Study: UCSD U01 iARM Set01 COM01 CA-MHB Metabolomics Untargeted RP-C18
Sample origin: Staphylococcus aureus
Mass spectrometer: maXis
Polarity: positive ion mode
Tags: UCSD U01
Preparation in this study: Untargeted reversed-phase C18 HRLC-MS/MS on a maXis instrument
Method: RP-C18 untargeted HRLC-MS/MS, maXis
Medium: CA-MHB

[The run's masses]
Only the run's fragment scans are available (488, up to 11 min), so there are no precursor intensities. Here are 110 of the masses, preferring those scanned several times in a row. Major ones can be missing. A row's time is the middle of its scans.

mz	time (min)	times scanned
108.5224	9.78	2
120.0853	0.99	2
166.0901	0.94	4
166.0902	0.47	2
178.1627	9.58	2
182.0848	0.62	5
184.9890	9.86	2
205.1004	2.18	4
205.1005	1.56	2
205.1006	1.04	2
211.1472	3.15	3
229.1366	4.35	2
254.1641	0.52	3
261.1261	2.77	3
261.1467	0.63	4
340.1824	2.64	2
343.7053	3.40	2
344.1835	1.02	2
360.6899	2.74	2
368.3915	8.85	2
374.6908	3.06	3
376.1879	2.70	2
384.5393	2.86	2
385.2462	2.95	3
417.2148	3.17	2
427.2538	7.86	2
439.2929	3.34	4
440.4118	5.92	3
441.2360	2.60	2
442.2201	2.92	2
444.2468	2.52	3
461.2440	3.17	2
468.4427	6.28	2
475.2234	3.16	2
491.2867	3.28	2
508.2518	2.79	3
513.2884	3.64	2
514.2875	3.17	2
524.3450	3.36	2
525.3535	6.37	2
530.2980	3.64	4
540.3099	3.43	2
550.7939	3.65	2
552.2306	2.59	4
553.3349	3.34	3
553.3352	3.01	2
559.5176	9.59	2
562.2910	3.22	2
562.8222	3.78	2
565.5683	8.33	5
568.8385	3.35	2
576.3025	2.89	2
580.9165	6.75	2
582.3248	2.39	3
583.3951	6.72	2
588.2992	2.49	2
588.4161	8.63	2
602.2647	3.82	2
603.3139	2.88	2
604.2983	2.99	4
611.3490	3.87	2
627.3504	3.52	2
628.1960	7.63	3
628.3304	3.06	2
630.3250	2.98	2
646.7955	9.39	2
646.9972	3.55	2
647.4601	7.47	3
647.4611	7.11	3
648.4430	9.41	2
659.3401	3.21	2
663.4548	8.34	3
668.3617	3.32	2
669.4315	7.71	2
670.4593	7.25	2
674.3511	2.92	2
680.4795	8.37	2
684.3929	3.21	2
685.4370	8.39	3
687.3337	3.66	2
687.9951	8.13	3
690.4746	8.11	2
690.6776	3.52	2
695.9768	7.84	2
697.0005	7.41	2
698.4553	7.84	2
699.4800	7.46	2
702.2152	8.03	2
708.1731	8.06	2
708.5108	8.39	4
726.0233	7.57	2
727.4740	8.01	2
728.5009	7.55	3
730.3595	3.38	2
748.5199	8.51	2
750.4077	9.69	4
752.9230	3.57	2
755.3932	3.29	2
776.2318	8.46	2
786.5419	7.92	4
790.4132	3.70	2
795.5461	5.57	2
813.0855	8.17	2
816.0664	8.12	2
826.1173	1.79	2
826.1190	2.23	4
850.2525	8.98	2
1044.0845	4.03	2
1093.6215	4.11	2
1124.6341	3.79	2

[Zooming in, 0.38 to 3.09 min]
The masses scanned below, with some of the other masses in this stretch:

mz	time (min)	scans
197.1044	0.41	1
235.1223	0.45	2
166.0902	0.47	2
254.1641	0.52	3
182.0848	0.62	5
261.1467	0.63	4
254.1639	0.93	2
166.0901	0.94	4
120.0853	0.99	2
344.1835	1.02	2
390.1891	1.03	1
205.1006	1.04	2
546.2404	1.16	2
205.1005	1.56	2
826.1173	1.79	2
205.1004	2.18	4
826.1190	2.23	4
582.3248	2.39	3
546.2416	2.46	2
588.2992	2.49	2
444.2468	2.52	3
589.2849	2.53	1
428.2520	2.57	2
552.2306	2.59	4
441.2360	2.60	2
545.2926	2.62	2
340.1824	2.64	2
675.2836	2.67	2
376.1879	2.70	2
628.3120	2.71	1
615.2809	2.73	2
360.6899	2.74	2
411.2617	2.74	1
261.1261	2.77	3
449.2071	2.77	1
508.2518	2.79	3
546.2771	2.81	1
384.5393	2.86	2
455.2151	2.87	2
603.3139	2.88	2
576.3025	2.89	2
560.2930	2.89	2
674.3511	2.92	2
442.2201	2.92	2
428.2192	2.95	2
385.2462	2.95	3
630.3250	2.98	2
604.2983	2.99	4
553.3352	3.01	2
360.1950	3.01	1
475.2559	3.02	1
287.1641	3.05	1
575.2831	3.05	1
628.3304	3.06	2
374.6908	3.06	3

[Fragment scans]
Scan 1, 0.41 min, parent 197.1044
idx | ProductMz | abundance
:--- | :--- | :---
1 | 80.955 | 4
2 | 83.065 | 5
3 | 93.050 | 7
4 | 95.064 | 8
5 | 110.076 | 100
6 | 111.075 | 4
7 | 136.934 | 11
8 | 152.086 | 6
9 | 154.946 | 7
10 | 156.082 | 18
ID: Ion formula probably C8H13N4O2+. This spectrum alone may not be enough to confirm it. Some main peaks are unassigned, so the spectrum may be mixed.

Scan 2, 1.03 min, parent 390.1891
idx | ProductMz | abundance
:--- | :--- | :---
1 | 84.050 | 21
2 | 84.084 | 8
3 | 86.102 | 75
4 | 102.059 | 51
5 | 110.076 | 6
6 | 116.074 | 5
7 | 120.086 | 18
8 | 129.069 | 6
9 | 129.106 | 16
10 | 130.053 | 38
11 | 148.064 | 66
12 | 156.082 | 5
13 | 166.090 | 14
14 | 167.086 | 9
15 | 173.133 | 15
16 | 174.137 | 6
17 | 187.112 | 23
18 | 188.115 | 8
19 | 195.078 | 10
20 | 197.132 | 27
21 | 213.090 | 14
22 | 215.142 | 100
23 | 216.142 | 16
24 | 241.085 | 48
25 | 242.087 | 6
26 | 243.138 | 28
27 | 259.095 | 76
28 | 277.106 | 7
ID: C16H28N3O8+; most likely C16H27N3O8 as [M+H]+. No structure assigned. Class: Polypeptides.
Possible structures for C16H27N3O8 [M+H]+ (probability):
  Ile-Glu-Glu, CCC(C)C(N)C(=O)NC(CCC(=O)O)C(=O)NC(CCC(=O)O)C(=O)O: 0.08
  Leu-Glu-Glu, CC(C)CC(N)C(=O)NC(CCC(=O)O)C(=O)NC(CCC(=O)O)C(=O)O: 0.08
  none of these: 0.84
Peak assignments:
  129.069 C10H9+
  156.082 C11H10N+
  167.086 C13H11+
  173.133 C13H17+
  187.112 C13H15O+
  197.132 C15H17+
  215.142 C15H19O+
  241.085 C15H13O3+

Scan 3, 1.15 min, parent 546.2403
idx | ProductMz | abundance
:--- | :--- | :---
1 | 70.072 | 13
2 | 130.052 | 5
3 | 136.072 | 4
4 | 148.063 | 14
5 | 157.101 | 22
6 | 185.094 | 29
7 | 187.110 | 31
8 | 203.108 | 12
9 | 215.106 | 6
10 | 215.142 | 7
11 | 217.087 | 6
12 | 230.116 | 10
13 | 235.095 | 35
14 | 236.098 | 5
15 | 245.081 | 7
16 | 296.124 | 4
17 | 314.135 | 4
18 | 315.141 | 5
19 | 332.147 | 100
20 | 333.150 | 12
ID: C22H36N5O11+; most likely C22H35N5O11 as [M+H]+. No structure assigned. Class: Polypeptides.
Possible structures for C22H35N5O11 [M+H]+ (probability):
  CC(C)C(NC(=O)C(N)CC(=O)O)C(=O)N1CCCC1C(=O)NC(CO)C(=O)NC(CCC(=O)O)C(=O)O (in silico): 0.22
  none of these: 0.78
Peak assignments:
  136.072 C3H10N3O3+
  157.101 C12H13+
  203.108 C13H15O2+
  215.106 C14H15O2+
  217.087 C13H13O3+
  296.124 C13H18N3O5+
  314.135 C13H20N3O6+
  315.141 C10H23N2O9+

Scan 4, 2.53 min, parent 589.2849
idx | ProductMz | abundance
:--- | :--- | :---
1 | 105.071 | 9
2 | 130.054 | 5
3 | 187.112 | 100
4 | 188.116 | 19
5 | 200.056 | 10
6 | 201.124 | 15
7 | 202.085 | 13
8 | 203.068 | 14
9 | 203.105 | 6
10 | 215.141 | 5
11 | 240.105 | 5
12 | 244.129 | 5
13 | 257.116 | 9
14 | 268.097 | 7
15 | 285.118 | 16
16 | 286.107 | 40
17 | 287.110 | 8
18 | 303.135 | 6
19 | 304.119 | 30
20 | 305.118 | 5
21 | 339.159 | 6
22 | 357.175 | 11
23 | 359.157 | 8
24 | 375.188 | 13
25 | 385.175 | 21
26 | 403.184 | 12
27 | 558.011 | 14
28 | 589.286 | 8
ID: Ion formula probably C24H41N6O11+.
Peak assignments:
  105.071 C8H9+
  187.112 C13H15O+
  201.124 C9H17N2O3+
  203.068 C8H7N6O+
  244.129 C10H18N3O4+
  268.097 C16H14NO3+
  589.286 C24H41N6O11+ precursor

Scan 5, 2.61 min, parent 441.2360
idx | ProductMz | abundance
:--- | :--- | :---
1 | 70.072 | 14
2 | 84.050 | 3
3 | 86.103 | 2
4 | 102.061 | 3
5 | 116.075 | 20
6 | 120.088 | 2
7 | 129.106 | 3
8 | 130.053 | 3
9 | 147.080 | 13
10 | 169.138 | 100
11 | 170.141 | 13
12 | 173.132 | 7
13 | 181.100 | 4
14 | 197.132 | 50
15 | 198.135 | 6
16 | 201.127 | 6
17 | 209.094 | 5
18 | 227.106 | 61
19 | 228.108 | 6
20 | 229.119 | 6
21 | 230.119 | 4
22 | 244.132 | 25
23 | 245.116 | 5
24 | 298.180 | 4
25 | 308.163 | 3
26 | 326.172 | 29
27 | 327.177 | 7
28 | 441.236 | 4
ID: C20H33N4O7+; most likely C20H32N4O7 as [M+H]+. No structure assigned.
Possible structures for C20H32N4O7 [M+H]+ (probability):
  CC(C)C(NC(=O)C1CCCN1)C(=O)NC(CCC(=O)O)C(=O)N1CCCC1C(=O)O (in silico): 0.14
  none of these: 0.86
Peak assignments:
  147.080 C10H11O+
  173.132 C13H17+
  197.132 C15H17+
  201.127 C14H17O+
  209.094 C10H13N2O3+
  229.119 C10H17N2O4+
  245.116 C15H17O3+ (loss of C5H16N4O4)
  298.180 C19H24NO2+
  326.172 C15H24N3O5+ (loss of C5H9NO2)
  441.236 C20H33N4O7+ precursor

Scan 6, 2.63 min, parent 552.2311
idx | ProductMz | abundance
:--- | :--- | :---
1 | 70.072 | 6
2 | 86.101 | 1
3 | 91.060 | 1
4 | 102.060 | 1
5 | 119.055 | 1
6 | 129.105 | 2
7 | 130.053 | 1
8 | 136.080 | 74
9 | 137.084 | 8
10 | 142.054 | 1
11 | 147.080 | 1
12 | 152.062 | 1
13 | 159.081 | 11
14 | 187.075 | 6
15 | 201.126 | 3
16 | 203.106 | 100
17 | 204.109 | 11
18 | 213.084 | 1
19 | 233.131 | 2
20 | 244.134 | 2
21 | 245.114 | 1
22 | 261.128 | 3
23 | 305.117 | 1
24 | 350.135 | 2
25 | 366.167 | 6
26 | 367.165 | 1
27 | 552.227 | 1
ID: Tentatively CC(NC(=O)C(N)CC(=O)O)C(=O)NC(Cc1ccc(O)cc1)C(=O)N1CCCC1C(=O)NC(CO)C(=O)O or a related isomer (C24H33N5O10, [M+H]+). Class: Polypeptides.
Peak assignments:
  159.081 C11H11O+
  187.075 C12H11O2+
  203.106 C13H15O2+
  366.167 C17H24N3O6+ (loss of C7H10N2O4)
  552.227 C24H34N5O10+ precursor

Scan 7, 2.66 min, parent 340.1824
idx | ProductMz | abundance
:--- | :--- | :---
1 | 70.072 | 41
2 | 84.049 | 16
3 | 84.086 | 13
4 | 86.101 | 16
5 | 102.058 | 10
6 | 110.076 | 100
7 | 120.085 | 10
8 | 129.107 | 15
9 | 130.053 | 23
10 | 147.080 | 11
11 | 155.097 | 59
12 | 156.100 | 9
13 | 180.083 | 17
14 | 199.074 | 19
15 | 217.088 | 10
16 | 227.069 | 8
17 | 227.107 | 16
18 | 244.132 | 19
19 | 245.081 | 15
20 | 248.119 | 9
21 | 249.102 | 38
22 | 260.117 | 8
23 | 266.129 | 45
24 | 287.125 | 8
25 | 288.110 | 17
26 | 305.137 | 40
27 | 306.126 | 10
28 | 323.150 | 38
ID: Likely calcium adduct ion: CaC17H29N2ONa+.

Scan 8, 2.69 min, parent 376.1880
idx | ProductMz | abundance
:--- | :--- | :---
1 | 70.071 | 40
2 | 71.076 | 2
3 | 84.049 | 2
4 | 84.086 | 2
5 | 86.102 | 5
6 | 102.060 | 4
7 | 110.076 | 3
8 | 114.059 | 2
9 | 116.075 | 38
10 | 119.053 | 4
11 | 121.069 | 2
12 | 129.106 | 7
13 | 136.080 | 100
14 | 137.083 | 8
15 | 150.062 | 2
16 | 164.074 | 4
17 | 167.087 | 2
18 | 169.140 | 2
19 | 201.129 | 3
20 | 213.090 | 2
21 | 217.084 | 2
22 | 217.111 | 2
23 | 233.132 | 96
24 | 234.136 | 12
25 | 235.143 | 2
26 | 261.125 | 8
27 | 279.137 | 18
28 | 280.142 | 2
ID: Composition C19H26N3O5+; not identified further. A better scan would help confirm this. Some main peaks are unassigned, so the spectrum may be mixed.

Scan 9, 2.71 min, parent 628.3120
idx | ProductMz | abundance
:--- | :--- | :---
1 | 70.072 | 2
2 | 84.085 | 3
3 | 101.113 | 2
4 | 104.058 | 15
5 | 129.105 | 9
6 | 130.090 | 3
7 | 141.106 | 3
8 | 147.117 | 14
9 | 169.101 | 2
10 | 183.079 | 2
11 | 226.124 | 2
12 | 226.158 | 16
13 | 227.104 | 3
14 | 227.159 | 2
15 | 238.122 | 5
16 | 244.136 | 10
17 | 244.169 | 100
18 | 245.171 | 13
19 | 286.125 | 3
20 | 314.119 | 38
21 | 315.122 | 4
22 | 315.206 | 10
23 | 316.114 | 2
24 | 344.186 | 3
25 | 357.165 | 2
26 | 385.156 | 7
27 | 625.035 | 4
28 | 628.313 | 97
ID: C27H46N7O8S+; most likely C27H45N7O8S as [M+H]+. No structure assigned.
Possible structures for C27H45N7O8S [M+H]+ (probability):
  CSCCC(NC(=O)C(C)NC(=O)C1CCC(=O)N1)C(=O)NC(C)C(=O)N1CCCC1C(=O)NC(CCCCN)C(=O)O (in silico): 0.19
  none of these: 0.81
Peak assignments:
  147.117 C11H15+
  226.158 C16H20N+
  244.169 C16H22NO+
  385.156 C16H25N4O5S+
  628.313 C27H46N7O8S+ precursor

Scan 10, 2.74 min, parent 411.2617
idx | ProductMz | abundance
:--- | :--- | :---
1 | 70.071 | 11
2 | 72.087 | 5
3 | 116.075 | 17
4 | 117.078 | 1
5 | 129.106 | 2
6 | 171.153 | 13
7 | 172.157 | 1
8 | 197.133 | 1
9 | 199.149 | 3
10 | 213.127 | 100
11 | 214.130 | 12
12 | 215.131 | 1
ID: [M+H]+ of C20H34N4O5; probably CC(C)C(N)C(=O)NC(C(=O)N1CCCC1C(=O)N1CCCC1C(=O)O)C(C)C or a near isomer. Class: Polypeptides.
Peak assignments:
  213.127 C15H17O+

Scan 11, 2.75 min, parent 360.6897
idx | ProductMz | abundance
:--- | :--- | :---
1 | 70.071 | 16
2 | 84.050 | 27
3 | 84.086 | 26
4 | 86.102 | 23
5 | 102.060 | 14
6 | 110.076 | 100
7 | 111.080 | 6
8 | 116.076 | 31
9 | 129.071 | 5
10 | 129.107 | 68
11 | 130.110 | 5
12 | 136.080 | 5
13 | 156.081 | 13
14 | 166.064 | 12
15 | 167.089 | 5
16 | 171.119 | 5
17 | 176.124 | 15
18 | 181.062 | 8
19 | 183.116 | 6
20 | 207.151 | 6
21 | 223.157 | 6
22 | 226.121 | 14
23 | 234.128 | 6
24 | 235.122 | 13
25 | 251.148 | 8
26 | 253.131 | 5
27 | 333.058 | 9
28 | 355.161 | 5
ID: No confident match or formula.

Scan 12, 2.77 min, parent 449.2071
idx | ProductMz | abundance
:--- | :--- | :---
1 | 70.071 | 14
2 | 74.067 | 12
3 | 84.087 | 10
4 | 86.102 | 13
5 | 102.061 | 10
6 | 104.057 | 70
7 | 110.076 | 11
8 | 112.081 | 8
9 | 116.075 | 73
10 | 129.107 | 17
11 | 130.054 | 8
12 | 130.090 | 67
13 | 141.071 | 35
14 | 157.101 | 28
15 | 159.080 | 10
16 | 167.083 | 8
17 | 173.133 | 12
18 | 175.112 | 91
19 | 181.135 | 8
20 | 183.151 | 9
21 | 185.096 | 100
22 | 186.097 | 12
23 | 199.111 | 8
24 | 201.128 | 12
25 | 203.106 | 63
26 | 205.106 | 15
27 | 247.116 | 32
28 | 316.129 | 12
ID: Tentatively CSCCC(NC(=O)C(NC(=O)C(N)C(C)O)C(C)O)C(=O)N1CCCC1C(=O)O or a related isomer (C18H32N4O7S, [M+H]+). Class: Carboxylic acids and derivatives.
Peak assignments:
  141.071 C11H9+
  157.101 C12H13+
  159.080 C11H11O+
  173.133 C13H17+
  175.112 C12H15O+
  185.096 C13H13O+
  199.111 C14H15O+
  201.128 C14H17O+
  316.129 C16H18N3O4+

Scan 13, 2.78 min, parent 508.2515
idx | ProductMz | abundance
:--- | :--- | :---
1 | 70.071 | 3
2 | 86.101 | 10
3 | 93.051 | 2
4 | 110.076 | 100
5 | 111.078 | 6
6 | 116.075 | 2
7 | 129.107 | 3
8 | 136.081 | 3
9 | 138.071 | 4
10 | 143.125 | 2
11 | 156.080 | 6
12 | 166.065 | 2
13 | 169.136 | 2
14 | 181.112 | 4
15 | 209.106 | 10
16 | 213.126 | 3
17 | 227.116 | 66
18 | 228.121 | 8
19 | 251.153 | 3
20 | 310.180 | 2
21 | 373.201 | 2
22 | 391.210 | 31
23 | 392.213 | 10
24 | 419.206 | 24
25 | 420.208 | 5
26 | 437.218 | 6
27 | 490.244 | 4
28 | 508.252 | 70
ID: C22H34N7O7+; most likely C22H33N7O7 as [M+H]+. No structure assigned. Class: Polypeptides.
Possible structures for C22H33N7O7 [M+H]+ (probability):
  CCC(C)C(NC(=O)CNC(=O)C1CCC(=O)N1)C(=O)NC(Cc1cnc[nH]1)C(=O)NC(C)C(=O)O (in silico): 0.21
  none of these: 0.79
Peak assignments:
  156.080 C11H10N+
  209.106 C14H13N2+
  391.210 C18H27N6O4+ (loss of C4H7NO3)
  419.206 C19H27N6O5+ (loss of C3H7NO2)
  490.244 C22H32N7O6+ (loss of H2O)
  508.252 C22H34N7O7+ precursor

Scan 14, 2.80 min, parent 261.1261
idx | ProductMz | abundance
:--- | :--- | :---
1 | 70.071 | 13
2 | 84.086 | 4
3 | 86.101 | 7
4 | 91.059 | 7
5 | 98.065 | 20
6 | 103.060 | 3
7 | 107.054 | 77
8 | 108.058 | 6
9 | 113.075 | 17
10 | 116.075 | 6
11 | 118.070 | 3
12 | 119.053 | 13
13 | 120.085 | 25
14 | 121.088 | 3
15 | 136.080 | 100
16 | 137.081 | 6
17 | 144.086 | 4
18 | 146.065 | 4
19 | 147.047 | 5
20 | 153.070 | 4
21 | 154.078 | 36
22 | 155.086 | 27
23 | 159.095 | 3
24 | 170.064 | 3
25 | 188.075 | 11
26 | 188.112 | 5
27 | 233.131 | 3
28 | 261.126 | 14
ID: Ion formula probably C14H17N2O3+. A better scan would help confirm this. Some main peaks are unassigned, so the spectrum may be mixed.

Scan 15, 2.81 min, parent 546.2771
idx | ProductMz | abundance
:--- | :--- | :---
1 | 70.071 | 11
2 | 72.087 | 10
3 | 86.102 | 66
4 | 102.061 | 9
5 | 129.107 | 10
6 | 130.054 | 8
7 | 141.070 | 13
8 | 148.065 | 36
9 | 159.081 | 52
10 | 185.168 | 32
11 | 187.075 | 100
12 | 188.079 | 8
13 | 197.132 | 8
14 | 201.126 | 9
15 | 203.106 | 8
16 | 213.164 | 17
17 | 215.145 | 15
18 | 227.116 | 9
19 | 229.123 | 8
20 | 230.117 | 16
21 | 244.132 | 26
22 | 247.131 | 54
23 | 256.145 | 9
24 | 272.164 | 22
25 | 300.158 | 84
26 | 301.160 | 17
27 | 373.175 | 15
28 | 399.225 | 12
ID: C23H40N5O10+; most likely C23H39N5O10 as [M+H]+. No structure assigned.
Peak assignments:
  141.070 C11H9+
  159.081 C11H11O+
  187.075 C12H11O2+
  197.132 C15H17+
  203.106 C13H15O2+
  213.164 C16H21+
  215.145 C15H19O+
  229.123 C15H17O2+
  230.117 C14H16NO2+
  244.132 C15H18NO2+
  256.145 C15H18N3O+
  272.164 C17H22NO2+

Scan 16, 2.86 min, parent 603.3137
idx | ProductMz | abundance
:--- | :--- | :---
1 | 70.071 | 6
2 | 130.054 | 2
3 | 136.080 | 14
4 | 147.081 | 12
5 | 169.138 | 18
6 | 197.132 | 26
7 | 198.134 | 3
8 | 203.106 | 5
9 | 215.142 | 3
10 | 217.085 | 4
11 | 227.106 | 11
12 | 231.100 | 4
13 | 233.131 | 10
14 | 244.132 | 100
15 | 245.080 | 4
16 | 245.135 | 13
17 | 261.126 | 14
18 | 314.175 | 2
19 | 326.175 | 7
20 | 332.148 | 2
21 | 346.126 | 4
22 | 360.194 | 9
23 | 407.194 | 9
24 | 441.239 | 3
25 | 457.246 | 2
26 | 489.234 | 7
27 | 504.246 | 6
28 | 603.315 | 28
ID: Ion formula probably C29H43N6O8+.
Possible structures for C29H42N6O8 [M+H]+ (probability):
  CC(C)C(N)C(=O)N1CCCC1C(=O)NC(Cc1ccc(O)cc1)C(=O)N1CCCC1C(=O)NC(CCC(N)=O)C(=O)O: 0.38
  CC(C)C(NC(=O)C1CCCN1)C(=O)NC(Cc1ccc(O)cc1)C(=O)NC(CCC(N)=O)C(=O)N1CCCC1C(=O)O (in silico): 0.03
  none of these: 0.59
Peak assignments:
  147.081 C10H11O+
  197.132 C15H17+
  217.085 C13H13O3+
  233.131 C18H17+
  326.175 C20H24NO3+
  346.126 C13H20N3O8+
  489.234 C24H33N4O7+ (loss of C5H10N2O)
  504.246 C24H34N5O7+ (loss of C5H9NO)
  603.315 C29H43N6O8+ precursor

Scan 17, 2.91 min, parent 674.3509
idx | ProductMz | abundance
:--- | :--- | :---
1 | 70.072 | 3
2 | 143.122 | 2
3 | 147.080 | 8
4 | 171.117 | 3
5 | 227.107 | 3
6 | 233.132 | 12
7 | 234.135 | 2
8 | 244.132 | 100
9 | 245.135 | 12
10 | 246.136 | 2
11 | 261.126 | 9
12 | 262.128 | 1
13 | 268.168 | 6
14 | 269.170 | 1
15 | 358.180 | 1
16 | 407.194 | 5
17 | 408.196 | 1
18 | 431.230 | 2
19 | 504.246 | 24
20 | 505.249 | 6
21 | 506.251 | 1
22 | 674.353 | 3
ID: Tentatively CC(N)C(=O)NC(C(=O)N1CCCC1C(=O)NC(Cc1ccc(O)cc1)C(=O)N1CCCC1C(=O)NC(CCC(N)=O)C(=O)O)C(C)C or a related isomer (C32H47N7O9, [M+H]+).
Peak assignments:
  147.080 C10H11O+
  233.132 C18H17+
  674.353 C32H48N7O9+ precursor

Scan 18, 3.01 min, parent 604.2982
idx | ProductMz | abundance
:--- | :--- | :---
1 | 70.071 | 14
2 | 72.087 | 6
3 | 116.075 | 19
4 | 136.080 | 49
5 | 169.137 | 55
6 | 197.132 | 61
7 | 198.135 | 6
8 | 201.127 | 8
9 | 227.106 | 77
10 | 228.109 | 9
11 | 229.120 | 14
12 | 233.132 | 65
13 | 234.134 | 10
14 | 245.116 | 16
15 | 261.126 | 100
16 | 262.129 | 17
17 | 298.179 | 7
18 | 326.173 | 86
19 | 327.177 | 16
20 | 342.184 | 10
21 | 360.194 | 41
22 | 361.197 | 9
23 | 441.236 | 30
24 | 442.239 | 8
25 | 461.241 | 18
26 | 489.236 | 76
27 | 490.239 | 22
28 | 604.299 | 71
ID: [M+H]+ of C29H41N5O9; probably beta-casochemotide-1, CC(C)C(NC(=O)C1CCCN1C(=O)C(N)Cc1ccc(O)cc1)C(=O)NC(CCC(=O)O)C(=O)N1CCCC1C(=O)O or a near isomer. Class: Polypeptides.
Peak assignments:
  197.132 C15H17+
  201.127 C14H17O+
  227.106 C15H15O2+
  233.132 C18H17+
  342.184 C19H24N3O3+
  489.236 C24H33N4O7+ (loss of C5H9NO2)
  604.299 C29H42N5O9+ precursor

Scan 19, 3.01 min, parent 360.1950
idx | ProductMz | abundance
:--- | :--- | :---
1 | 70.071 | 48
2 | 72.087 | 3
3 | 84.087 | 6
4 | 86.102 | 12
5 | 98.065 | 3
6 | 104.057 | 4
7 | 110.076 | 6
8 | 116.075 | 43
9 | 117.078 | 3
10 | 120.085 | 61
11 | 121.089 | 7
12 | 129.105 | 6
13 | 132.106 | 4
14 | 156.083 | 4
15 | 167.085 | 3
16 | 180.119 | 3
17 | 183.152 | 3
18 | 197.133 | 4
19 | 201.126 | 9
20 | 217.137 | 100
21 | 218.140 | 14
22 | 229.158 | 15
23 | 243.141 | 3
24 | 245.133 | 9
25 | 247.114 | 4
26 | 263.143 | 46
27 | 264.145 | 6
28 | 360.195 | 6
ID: Ion formula probably C19H26N3O4+. A better scan would help confirm this. Some main peaks are unassigned, so the spectrum may be mixed.

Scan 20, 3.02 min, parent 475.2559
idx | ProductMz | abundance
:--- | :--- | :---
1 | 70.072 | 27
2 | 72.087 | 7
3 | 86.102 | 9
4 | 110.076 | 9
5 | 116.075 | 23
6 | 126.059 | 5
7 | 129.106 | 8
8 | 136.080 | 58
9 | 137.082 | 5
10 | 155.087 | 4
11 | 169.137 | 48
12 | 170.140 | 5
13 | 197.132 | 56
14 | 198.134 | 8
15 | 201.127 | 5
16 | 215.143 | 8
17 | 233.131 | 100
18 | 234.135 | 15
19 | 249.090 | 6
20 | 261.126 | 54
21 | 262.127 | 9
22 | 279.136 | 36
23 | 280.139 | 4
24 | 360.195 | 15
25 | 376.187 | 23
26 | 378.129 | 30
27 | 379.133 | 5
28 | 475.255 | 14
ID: C24H35N4O6+; most likely C24H34N4O6 as [M+H]+. No structure assigned. Class: Polypeptides.
Possible structures for C24H34N4O6 [M+H]+ (probability):
  CC(C)C(N)C(=O)N1CCCC1C(=O)NC(Cc1ccc(O)cc1)C(=O)N1CCCC1C(=O)O (in silico): 0.23
  none of these: 0.77
Peak assignments:
  155.087 C12H11+
  197.132 C15H17+
  201.127 C14H17O+
  215.143 C15H19O+
  233.131 C18H17+
  376.187 C19H26N3O5+ (loss of C5H9NO)
  475.255 C24H35N4O6+ precursor

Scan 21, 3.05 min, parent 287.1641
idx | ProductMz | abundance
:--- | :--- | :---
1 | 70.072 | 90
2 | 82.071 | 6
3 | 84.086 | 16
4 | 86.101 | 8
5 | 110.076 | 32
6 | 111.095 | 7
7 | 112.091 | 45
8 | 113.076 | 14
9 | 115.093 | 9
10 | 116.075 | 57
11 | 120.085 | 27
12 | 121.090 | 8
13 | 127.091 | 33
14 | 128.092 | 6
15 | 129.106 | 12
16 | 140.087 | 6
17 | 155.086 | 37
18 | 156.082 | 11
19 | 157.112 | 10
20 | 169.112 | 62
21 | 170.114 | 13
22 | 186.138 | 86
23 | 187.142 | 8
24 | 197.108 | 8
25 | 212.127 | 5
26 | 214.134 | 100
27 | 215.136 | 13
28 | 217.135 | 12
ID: No confident match or formula.

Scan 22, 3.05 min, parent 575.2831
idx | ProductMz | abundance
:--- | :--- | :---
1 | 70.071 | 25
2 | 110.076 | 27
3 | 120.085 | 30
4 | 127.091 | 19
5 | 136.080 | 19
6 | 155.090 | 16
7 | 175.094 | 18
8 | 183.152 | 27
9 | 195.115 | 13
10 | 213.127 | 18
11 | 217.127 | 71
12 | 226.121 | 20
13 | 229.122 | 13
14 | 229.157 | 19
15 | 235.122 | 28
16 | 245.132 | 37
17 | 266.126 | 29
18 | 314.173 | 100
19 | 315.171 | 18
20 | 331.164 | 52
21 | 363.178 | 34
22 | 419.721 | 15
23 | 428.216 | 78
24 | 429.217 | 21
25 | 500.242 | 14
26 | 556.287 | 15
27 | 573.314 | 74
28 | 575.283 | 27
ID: C27H39N6O8+; most likely C27H38N6O8 as [M+H]+. No structure assigned. A better scan would help confirm this.
Possible structures for C27H38N6O8 [M+H]+ (probability):
  NC(=O)CCC(NC(=O)C1CCCN1C(=O)C1CCCN1C(=O)C(N)Cc1ccccc1)C(=O)NC(CO)C(=O)O: 0.31
  none of these: 0.69
Peak assignments:
  213.127 C15H17O+
  235.122 C16H15N2+
  245.132 C19H17+
  266.126 C11H16N5O3+
  315.171 C18H23N2O3+
  331.164 C18H23N2O4+
  500.242 C26H34N3O7+ (loss of CH5N3O)
  575.283 C27H39N6O8+ precursor

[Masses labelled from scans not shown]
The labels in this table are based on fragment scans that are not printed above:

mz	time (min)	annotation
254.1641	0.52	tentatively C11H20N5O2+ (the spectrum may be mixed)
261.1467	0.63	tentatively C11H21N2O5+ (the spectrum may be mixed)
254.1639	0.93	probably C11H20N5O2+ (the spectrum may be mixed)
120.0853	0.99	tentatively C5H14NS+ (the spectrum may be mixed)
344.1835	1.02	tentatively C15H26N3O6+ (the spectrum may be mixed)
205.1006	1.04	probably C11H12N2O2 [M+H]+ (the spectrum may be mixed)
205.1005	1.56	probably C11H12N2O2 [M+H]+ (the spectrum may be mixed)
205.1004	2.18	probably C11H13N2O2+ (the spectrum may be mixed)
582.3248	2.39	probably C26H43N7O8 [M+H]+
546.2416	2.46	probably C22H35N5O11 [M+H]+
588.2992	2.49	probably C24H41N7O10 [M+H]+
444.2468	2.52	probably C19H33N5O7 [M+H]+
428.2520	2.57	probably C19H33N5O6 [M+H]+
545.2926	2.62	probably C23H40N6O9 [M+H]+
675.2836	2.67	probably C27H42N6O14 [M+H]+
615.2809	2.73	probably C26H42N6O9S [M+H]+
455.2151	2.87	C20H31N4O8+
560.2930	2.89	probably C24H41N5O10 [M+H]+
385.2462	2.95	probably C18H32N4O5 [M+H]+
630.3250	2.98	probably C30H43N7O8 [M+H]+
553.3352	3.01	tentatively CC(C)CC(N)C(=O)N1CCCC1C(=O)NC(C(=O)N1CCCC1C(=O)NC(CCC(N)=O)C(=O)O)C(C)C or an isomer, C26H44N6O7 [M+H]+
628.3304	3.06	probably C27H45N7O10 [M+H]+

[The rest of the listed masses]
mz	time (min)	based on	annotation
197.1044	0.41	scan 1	tentatively C8H13N4O2+ (the spectrum may be mixed)
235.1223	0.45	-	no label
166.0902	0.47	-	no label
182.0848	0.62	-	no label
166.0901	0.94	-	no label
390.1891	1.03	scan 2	probably C16H27N3O8 [M+H]+
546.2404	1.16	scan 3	probably C22H35N5O11 [M+H]+
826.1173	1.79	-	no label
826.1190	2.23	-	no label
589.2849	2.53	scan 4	tentatively C24H41N6O11+
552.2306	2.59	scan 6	tentatively CC(NC(=O)C(N)CC(=O)O)C(=O)NC(Cc1ccc(O)cc1)C(=O)N1CCCC1C(=O)NC(CO)C(=O)O or an isomer, C24H33N5O10 [M+H]+
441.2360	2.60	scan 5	probably C20H32N4O7 [M+H]+
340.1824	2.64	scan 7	probably a calcium adduct ion
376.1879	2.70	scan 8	probably C19H26N3O5+ (the spectrum may be mixed)
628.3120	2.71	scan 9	probably C27H45N7O8S [M+H]+
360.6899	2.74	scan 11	no label
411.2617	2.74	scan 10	likely CC(C)C(N)C(=O)NC(C(=O)N1CCCC1C(=O)N1CCCC1C(=O)O)C(C)C or an isomer, C20H34N4O5 [M+H]+
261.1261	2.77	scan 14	tentatively C14H17N2O3+ (the spectrum may be mixed)
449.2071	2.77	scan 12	tentatively CSCCC(NC(=O)C(NC(=O)C(N)C(C)O)C(C)O)C(=O)N1CCCC1C(=O)O or an isomer, C18H32N4O7S [M+H]+
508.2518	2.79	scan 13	probably C22H33N7O7 [M+H]+
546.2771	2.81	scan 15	probably C23H39N5O10 [M+H]+
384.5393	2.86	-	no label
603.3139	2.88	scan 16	tentatively C29H43N6O8+
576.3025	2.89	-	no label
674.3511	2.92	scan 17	tentatively CC(N)C(=O)NC(C(=O)N1CCCC1C(=O)NC(Cc1ccc(O)cc1)C(=O)N1CCCC1C(=O)NC(CCC(N)=O)C(=O)O)C(C)C or an isomer, C32H47N7O9 [M+H]+
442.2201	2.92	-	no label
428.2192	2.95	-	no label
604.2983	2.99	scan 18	likely beta-casochemotide-1 or an isomer, C29H41N5O9 [M+H]+
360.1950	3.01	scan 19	tentatively C19H26N3O4+ (the spectrum may be mixed)
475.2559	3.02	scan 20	probably C24H34N4O6 [M+H]+
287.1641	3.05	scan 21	no label
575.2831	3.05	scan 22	probably C27H38N6O8 [M+H]+
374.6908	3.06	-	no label